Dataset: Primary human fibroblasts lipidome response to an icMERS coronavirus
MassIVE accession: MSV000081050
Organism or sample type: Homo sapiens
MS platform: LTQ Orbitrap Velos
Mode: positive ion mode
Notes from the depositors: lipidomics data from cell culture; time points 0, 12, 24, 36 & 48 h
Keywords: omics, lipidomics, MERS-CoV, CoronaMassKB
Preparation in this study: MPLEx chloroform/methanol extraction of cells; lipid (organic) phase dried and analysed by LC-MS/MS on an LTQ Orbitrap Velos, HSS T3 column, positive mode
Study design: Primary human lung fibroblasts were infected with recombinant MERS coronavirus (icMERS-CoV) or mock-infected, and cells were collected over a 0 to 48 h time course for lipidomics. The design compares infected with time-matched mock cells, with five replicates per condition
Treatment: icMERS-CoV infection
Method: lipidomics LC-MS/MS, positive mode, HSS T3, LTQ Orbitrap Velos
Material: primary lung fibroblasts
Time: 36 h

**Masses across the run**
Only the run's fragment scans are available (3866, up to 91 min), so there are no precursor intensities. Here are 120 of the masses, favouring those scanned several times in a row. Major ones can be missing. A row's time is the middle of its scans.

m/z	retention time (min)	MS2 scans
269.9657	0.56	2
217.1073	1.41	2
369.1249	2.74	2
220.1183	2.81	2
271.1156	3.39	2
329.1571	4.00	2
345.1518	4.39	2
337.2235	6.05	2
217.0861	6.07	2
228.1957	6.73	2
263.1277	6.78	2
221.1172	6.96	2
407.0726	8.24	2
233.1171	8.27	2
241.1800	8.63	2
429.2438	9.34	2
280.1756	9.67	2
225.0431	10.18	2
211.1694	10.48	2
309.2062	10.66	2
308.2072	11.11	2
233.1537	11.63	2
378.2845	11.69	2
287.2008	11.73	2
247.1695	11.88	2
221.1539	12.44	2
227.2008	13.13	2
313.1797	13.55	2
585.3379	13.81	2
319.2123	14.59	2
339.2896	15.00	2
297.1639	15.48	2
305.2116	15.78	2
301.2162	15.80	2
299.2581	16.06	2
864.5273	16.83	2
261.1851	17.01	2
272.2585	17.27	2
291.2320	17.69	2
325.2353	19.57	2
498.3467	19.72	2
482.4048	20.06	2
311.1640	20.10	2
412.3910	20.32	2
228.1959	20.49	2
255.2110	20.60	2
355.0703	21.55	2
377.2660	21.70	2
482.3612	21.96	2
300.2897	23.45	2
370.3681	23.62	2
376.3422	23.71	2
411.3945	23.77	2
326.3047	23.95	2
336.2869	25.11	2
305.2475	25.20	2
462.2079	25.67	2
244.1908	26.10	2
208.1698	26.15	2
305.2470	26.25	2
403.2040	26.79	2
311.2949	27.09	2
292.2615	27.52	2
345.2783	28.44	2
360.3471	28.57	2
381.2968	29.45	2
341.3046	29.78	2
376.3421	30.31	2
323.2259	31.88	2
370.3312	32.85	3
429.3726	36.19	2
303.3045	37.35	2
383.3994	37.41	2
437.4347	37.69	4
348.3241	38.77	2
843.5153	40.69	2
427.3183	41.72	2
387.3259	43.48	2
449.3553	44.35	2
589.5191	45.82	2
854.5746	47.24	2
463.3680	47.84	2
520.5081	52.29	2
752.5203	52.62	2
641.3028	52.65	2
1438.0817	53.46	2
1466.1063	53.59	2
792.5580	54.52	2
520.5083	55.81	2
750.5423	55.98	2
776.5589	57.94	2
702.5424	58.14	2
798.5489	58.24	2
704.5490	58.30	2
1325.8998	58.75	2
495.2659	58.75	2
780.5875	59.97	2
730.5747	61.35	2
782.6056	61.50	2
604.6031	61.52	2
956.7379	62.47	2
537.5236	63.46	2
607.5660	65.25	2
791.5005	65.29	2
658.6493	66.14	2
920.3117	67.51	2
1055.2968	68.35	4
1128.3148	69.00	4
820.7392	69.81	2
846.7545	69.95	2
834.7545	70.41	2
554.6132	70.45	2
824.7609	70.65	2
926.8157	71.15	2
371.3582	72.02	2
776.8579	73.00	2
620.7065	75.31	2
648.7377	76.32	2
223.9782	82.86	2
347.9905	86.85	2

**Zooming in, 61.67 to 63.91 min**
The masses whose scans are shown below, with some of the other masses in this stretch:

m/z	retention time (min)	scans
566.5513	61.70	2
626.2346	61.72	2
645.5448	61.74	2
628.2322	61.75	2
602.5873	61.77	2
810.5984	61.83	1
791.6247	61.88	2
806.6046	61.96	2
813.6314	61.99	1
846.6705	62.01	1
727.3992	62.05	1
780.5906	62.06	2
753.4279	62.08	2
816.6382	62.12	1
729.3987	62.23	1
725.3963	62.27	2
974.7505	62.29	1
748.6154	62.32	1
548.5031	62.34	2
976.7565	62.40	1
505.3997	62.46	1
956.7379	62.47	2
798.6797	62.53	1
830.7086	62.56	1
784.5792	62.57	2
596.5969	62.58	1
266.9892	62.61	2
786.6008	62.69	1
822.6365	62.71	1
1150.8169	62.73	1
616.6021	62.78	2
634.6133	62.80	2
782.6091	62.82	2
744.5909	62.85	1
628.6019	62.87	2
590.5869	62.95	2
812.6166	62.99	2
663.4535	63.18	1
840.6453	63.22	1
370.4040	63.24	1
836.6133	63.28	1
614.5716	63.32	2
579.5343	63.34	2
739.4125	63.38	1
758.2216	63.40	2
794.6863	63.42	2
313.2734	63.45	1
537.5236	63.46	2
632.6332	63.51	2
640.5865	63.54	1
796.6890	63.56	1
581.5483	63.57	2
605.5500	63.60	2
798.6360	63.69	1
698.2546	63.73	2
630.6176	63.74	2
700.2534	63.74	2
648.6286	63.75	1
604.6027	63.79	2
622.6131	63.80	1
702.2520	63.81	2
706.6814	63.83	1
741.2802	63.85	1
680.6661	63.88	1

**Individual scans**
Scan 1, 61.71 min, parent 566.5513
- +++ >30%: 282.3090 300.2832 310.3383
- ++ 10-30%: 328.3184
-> Ion formula probably C36H72NO3+. Much of the strong signal is not assigned to this ion.

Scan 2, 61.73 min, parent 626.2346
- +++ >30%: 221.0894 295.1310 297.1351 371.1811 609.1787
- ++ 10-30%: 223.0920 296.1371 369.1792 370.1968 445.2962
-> Likely siloxane background ion. A better scan would help confirm this.

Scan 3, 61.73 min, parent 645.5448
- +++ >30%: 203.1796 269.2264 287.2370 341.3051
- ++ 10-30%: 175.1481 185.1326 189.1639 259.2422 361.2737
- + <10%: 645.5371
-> C41H73O5+; most likely C41H72O5 as [M+H]+. No structure assigned. Class: Glycerolipids.
Annotated peaks:
  m/z 175.1481 C13H19+
  m/z 185.1326 C14H17+
  m/z 189.1639 C14H21+
  m/z 203.1796 C15H23+
  m/z 259.2422 C19H31+
  m/z 269.2264 C20H29+
  m/z 287.2370 C20H31O+
  m/z 341.3051 C21H41O3+
  m/z 361.2737 C23H37O3+

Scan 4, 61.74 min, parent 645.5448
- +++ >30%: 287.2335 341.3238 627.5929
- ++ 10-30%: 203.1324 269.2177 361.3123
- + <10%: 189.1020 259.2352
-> Ion formula probably C41H73O5+. Much of the strong signal is not assigned to this ion.

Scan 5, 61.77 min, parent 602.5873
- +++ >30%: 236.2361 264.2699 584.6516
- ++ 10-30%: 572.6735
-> Level 3: Cer 40:2;O2 | C40H77NO3 | [M+H-H2O]+.

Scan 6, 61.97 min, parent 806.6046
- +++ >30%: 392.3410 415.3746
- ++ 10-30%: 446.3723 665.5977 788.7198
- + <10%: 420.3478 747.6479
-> Ion formula C47H85NO7P+; adduct and structure open. A better scan would help confirm this.
Annotated peaks:
  m/z 420.3478 C26H46NO3+
  m/z 665.5977 C42H82O3P+

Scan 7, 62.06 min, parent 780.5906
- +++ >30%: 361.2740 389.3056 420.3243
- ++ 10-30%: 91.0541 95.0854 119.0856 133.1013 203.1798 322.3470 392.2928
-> Ion formula C45H83NO7P+; adduct and structure open.
Annotated peaks:
  m/z 91.0541 C7H7+
  m/z 95.0854 C7H11+
  m/z 119.0856 C9H11+
  m/z 133.1013 C10H13+
  m/z 203.1798 C15H23+
  m/z 322.3470 C22H44N+
  m/z 361.2740 C23H37O3+
  m/z 389.3056 C25H41O3+
  m/z 392.2928 C20H43NO4P+

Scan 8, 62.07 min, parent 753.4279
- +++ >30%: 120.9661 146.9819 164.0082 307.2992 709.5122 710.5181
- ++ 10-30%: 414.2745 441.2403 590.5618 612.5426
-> Unknown.

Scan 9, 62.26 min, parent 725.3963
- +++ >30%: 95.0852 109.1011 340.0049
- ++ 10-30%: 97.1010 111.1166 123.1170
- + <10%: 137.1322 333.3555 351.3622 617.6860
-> Low-mass fragments fit 137.1322 C10H17+, 123.1170 C9H15+, 111.1166 C8H15+, 109.1011 C8H13+, 97.1010 C7H13+, 95.0852 C7H11+.

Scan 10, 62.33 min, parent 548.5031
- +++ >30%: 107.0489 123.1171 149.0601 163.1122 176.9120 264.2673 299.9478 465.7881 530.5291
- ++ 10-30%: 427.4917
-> Ion formula probably C35H66NO3+.

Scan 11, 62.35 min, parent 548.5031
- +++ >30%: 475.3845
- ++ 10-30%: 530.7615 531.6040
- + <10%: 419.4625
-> Ion formula probably C35H66NO3+. A better scan would help confirm this. Much of the strong signal is not assigned to this ion.

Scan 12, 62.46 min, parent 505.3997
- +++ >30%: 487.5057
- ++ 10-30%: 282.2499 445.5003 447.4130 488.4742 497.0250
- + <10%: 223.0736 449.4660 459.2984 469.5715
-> Ion formula probably C30H53N2O4+. A better scan would help confirm this. Much of the strong signal is not assigned to this ion.

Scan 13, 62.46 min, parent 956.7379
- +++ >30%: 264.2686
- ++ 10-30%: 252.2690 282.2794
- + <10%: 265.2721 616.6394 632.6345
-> Tentatively the lipid Hex2Cer 42:1;O2 (C54H103NO13, [M+H-H2O]+).
Annotated peaks:
  m/z 252.2690 C17H34N+
  m/z 264.2686 C18H34N+
  m/z 282.2794 C18H36NO+
  m/z 616.6394 C42H82NO+
  m/z 632.6345 C42H82NO2+

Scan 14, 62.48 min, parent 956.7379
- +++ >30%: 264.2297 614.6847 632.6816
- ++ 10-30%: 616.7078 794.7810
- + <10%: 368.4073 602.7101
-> Ion formula C54H102NO12+; adduct and structure open. A better scan would help confirm this.

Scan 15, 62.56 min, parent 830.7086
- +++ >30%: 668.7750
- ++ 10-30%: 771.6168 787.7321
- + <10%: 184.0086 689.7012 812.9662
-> Ion formula probably C48H96NO9+. A better scan would help confirm this. Much of the strong signal is not assigned to this ion.

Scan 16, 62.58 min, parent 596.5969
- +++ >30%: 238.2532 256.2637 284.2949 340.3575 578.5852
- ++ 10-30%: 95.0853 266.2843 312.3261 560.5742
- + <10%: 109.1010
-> Probably Cer 38:0;O2, C38H77NO3, as [M+H]+.
Annotated peaks:
  m/z 95.0853 C7H11+
  m/z 109.1010 C8H13+
  m/z 238.2532 C16H32N+
  m/z 256.2637 C16H34NO+
  m/z 266.2843 C18H36N+
  m/z 284.2949 C18H38NO+
  m/z 312.3261 C20H42NO+
  m/z 340.3575 C22H46NO+
  m/z 560.5742 C38H74NO+
  m/z 578.5852 C38H76NO2+

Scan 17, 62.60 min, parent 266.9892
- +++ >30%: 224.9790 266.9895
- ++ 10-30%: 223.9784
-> Likely inorganic or metal-containing ion.

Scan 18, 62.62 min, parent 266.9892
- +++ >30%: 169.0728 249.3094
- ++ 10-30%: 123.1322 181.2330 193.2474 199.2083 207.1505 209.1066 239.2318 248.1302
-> Likely inorganic or metal-containing ion. A better scan would help confirm this.

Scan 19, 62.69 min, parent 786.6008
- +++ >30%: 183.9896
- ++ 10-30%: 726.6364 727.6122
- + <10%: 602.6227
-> Ion formula probably C44H85NO8P+. A better scan would help confirm this. Much of the strong signal is not assigned to this ion.

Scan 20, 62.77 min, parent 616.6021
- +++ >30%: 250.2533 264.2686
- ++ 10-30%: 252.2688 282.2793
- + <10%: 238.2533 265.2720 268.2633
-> Ion formula C41H78NO2+; adduct and structure open. Class: Sphingolipids.
Annotated peaks:
  m/z 238.2533 C16H32N+
  m/z 250.2533 C17H32N+
  m/z 252.2688 C17H34N+
  m/z 264.2686 C18H34N+
  m/z 268.2633 C17H34NO+
  m/z 282.2793 C18H36NO+

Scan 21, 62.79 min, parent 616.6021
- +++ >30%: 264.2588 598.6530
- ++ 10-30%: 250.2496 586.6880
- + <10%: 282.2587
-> Ion formula C41H78NO2+; adduct and structure open. A better scan would help confirm this. Much of the strong signal is not assigned to this ion.

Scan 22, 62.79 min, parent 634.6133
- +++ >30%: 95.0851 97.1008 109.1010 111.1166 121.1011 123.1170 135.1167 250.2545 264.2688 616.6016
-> C41H80NO3+; most likely C41H79NO3 as [M+H]+. No structure assigned.
Annotated peaks:
  m/z 95.0851 C7H11+
  m/z 97.1008 C7H13+
  m/z 109.1010 C8H13+
  m/z 111.1166 C8H15+
  m/z 121.1011 C9H13+
  m/z 123.1170 C9H15+
  m/z 135.1167 C10H15+
  m/z 264.2688 C18H34N+
  m/z 616.6016 C41H78NO2+

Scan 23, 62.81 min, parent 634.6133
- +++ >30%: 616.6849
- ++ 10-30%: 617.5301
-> Ion formula C41H80NO3+; adduct and structure open. A better scan would help confirm this. Much of the strong signal is not assigned to this ion.

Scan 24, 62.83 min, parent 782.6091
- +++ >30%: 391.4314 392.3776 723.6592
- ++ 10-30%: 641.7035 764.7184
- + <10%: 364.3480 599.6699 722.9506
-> Ion formula C45H85NO7P+; adduct and structure open. A better scan would help confirm this. Much of the strong signal is not assigned to this ion.

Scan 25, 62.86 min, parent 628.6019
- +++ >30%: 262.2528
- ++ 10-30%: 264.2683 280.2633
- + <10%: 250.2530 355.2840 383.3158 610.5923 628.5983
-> Ion formula C42H78NO2+; adduct and structure open.
Annotated peaks:
  m/z 250.2530 C17H32N+
  m/z 262.2528 C18H32N+
  m/z 264.2683 C18H34N+
  m/z 280.2633 C18H34NO+
  m/z 610.5923 C42H76NO+
  m/z 628.5983 C42H78NO2+ (precursor)

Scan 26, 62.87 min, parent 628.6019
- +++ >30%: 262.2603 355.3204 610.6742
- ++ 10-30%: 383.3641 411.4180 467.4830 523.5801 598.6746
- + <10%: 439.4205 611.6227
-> Ion formula C42H78NO2+; adduct and structure open. A better scan would help confirm this. Much of the strong signal is not assigned to this ion.

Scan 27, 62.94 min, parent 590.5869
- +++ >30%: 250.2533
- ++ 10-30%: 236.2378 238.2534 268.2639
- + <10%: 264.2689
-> Ion formula C39H76NO2+; adduct and structure open.
Annotated peaks:
  m/z 236.2378 C16H30N+
  m/z 238.2534 C16H32N+
  m/z 250.2533 C17H32N+
  m/z 264.2689 C18H34N+
  m/z 268.2639 C17H34NO+

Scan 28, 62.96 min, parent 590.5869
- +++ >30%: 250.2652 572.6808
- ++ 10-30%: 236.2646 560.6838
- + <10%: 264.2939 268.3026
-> Ion formula C39H76NO2+; adduct and structure open. A better scan would help confirm this. Much of the strong signal is not assigned to this ion.

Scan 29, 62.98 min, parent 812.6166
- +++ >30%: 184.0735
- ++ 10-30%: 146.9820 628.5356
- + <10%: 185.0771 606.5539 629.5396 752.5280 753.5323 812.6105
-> C46H87NO8P+; most likely C46H86NO8P as [M+H]+. No structure assigned. Class: Glycerophospholipids.
Annotated peaks:
  m/z 184.0735 C5H15NO4P+
  m/z 812.6105 C46H87NO8P+ (precursor)

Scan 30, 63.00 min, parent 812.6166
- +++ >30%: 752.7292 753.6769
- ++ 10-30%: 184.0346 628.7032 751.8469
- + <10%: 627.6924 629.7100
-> Ion formula C46H87NO8P+; adduct and structure open. A better scan would help confirm this. Much of the strong signal is not assigned to this ion.

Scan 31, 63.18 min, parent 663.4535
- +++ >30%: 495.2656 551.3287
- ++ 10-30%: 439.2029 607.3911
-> Putatively Tris(2,4-di-tert-butylphenyl)phosphate (C42H63O4P, [M+H]+): CC(C)(C)c1ccc(OP(=O)(Oc2ccc(C(C)(C)C)cc2C(C)(C)C)Oc2ccc(C(C)(C)C)cc2C(C)(C)C)c(C(C)(C)C)c1.
Annotated peaks:
  m/z 439.2029 C26H32O4P+
  m/z 495.2656 C30H40O4P+
  m/z 551.3287 C34H48O4P+
  m/z 607.3911 C38H56O4P+

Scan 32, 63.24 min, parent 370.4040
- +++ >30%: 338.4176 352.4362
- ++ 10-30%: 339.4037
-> Ion formula probably C24H52NO+. A better scan would help confirm this. Much of the strong signal is not assigned to this ion.

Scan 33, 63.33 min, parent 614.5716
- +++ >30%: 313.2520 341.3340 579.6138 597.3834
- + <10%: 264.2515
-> Ion formula probably C37H76NO5+. A better scan would help confirm this. Much of the strong signal is not assigned to this ion.

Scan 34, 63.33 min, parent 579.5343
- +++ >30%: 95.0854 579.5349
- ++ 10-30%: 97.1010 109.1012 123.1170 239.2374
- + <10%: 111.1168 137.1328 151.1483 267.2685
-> Ion formula probably C37H71O4+.
Annotated peaks:
  m/z 95.0854 C7H11+
  m/z 97.1010 C7H13+
  m/z 109.1012 C8H13+
  m/z 111.1168 C8H15+
  m/z 123.1170 C9H15+
  m/z 137.1328 C10H17+
  m/z 151.1483 C11H19+
  m/z 239.2374 C16H31O+
  m/z 267.2685 C18H35O+
  m/z 579.5349 C37H71O4+ (precursor)

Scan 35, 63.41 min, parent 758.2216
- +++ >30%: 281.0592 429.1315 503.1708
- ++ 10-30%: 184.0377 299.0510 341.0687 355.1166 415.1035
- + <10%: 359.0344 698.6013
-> Likely siloxane background ion. A better scan would help confirm this.

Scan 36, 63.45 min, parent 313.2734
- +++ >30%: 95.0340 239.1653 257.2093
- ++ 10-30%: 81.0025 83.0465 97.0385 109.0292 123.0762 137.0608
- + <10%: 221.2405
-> Ion formula probably C19H37O3+. A better scan would help confirm this. Much of the strong signal is not assigned to this ion.

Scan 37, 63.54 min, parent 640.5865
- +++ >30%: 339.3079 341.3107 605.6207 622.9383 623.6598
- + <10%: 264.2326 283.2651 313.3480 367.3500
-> Ion formula C39H78NO5+; adduct and structure open. Much of the strong signal is not assigned to this ion.

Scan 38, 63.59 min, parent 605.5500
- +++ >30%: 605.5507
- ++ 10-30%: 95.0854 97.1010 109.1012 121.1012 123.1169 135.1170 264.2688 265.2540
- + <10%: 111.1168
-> C39H73O4+; most likely C39H74O5 as [M+H-H2O]+. No structure assigned. Class: Glycerolipids.
Annotated peaks:
  m/z 95.0854 C7H11+
  m/z 97.1010 C7H13+
  m/z 109.1012 C8H13+
  m/z 111.1168 C8H15+
  m/z 121.1012 C9H13+
  m/z 123.1169 C9H15+
  m/z 135.1170 C10H15+
  m/z 605.5507 C39H73O4+ (precursor)

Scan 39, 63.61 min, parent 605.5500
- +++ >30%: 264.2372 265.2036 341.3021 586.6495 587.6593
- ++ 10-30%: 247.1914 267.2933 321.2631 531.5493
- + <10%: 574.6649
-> Ion formula probably C39H73O4+. Much of the strong signal is not assigned to this ion.

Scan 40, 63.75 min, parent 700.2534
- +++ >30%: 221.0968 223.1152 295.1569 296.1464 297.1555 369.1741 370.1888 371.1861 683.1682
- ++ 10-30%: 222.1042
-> Likely siloxane background ion. A better scan would help confirm this.

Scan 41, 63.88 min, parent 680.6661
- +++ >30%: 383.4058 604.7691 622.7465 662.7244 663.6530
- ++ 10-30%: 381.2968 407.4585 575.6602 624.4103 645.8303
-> Likely inorganic or metal-containing ion.

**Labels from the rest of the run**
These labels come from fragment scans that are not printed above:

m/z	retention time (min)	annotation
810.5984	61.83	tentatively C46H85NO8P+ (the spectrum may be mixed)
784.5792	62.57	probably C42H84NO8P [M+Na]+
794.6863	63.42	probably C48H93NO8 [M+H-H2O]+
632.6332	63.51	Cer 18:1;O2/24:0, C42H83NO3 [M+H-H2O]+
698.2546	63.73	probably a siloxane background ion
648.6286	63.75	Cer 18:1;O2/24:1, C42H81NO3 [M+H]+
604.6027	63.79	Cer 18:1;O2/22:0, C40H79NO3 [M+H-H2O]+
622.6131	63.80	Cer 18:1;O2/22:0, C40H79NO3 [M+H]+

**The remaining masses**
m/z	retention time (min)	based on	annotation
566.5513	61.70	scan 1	tentatively C36H72NO3+ (the spectrum may be mixed)
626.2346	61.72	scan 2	probably a siloxane background ion
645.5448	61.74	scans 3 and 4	probably C41H72O5 [M+H]+
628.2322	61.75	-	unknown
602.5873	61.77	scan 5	Cer 40:2;O2, C40H77NO3 [M+H-H2O]+
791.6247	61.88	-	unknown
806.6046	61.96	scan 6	probably C47H85NO7P+
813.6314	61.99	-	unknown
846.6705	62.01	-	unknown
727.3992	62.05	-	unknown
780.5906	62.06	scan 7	C45H83NO7P+
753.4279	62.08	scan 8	unknown
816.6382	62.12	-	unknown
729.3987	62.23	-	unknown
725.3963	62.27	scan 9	unknown
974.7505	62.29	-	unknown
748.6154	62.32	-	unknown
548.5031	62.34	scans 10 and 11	tentatively C35H66NO3+
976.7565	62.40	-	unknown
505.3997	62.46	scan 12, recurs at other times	tentatively C30H53N2O4+ (the spectrum may be mixed) (perhaps background, or a peak's tail)
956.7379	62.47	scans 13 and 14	tentatively Hex2Cer 42:1;O2, C54H103NO13 [M+H-H2O]+
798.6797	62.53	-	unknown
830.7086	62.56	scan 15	tentatively C48H96NO9+ (the spectrum may be mixed)
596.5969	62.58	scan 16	likely Cer 38:0;O2, C38H77NO3 [M+H]+
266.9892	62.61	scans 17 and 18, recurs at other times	probably an inorganic or metal-containing ion (perhaps background, or a peak's tail)
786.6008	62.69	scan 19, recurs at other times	tentatively C44H85NO8P+ (the spectrum may be mixed) (perhaps background, or a peak's tail)
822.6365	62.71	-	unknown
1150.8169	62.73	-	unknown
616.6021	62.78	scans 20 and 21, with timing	probably [M+H-H2O]+ of the molecule that gives 634.6133 (C41H79NO3)
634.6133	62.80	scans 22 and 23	probably C41H79NO3 [M+H]+
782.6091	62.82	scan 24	probably C45H85NO7P+ (the spectrum may be mixed)
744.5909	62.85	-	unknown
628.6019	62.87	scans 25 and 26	C42H78NO2+
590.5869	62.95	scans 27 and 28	C39H76NO2+
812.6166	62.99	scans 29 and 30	probably C46H86NO8P [M+H]+
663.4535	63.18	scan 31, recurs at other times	putatively Tris(2,4-di-tert-butylphenyl)phosphate, C42H63O4P [M+H]+, usually a lab contaminant (perhaps background, or a peak's tail)
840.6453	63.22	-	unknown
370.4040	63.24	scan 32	tentatively C24H52NO+ (the spectrum may be mixed)
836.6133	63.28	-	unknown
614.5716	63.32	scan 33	tentatively C37H76NO5+ (the spectrum may be mixed)
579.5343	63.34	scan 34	tentatively C37H71O4+
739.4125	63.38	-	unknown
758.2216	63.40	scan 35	probably a siloxane background ion
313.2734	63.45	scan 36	tentatively C19H37O3+ (the spectrum may be mixed)
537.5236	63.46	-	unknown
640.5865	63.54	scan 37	probably C39H78NO5+ (the spectrum may be mixed)
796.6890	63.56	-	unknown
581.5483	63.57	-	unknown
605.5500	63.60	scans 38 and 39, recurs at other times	probably C39H74O5 [M+H-H2O]+ (perhaps background, or a peak's tail)
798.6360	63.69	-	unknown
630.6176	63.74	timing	probably [M+H-H2O]+ of the molecule that gives 648.6286 (Cer 18:1;O2/24:1)
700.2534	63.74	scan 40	probably a siloxane background ion
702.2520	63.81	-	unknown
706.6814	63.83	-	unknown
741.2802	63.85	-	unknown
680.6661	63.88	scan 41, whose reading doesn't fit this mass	unknown

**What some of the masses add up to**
- At 62.80 min, 2 masses probably come from one molecule, C41H79NO3: 634.6133 [M+H]+ and 616.6021 [M+H-H2O]+.
- At 63.75 min, 2 masses probably come from one molecule, Cer 18:1;O2/24:1 (C42H81NO3): 648.6286 [M+H]+ and 630.6176 [M+H-H2O]+.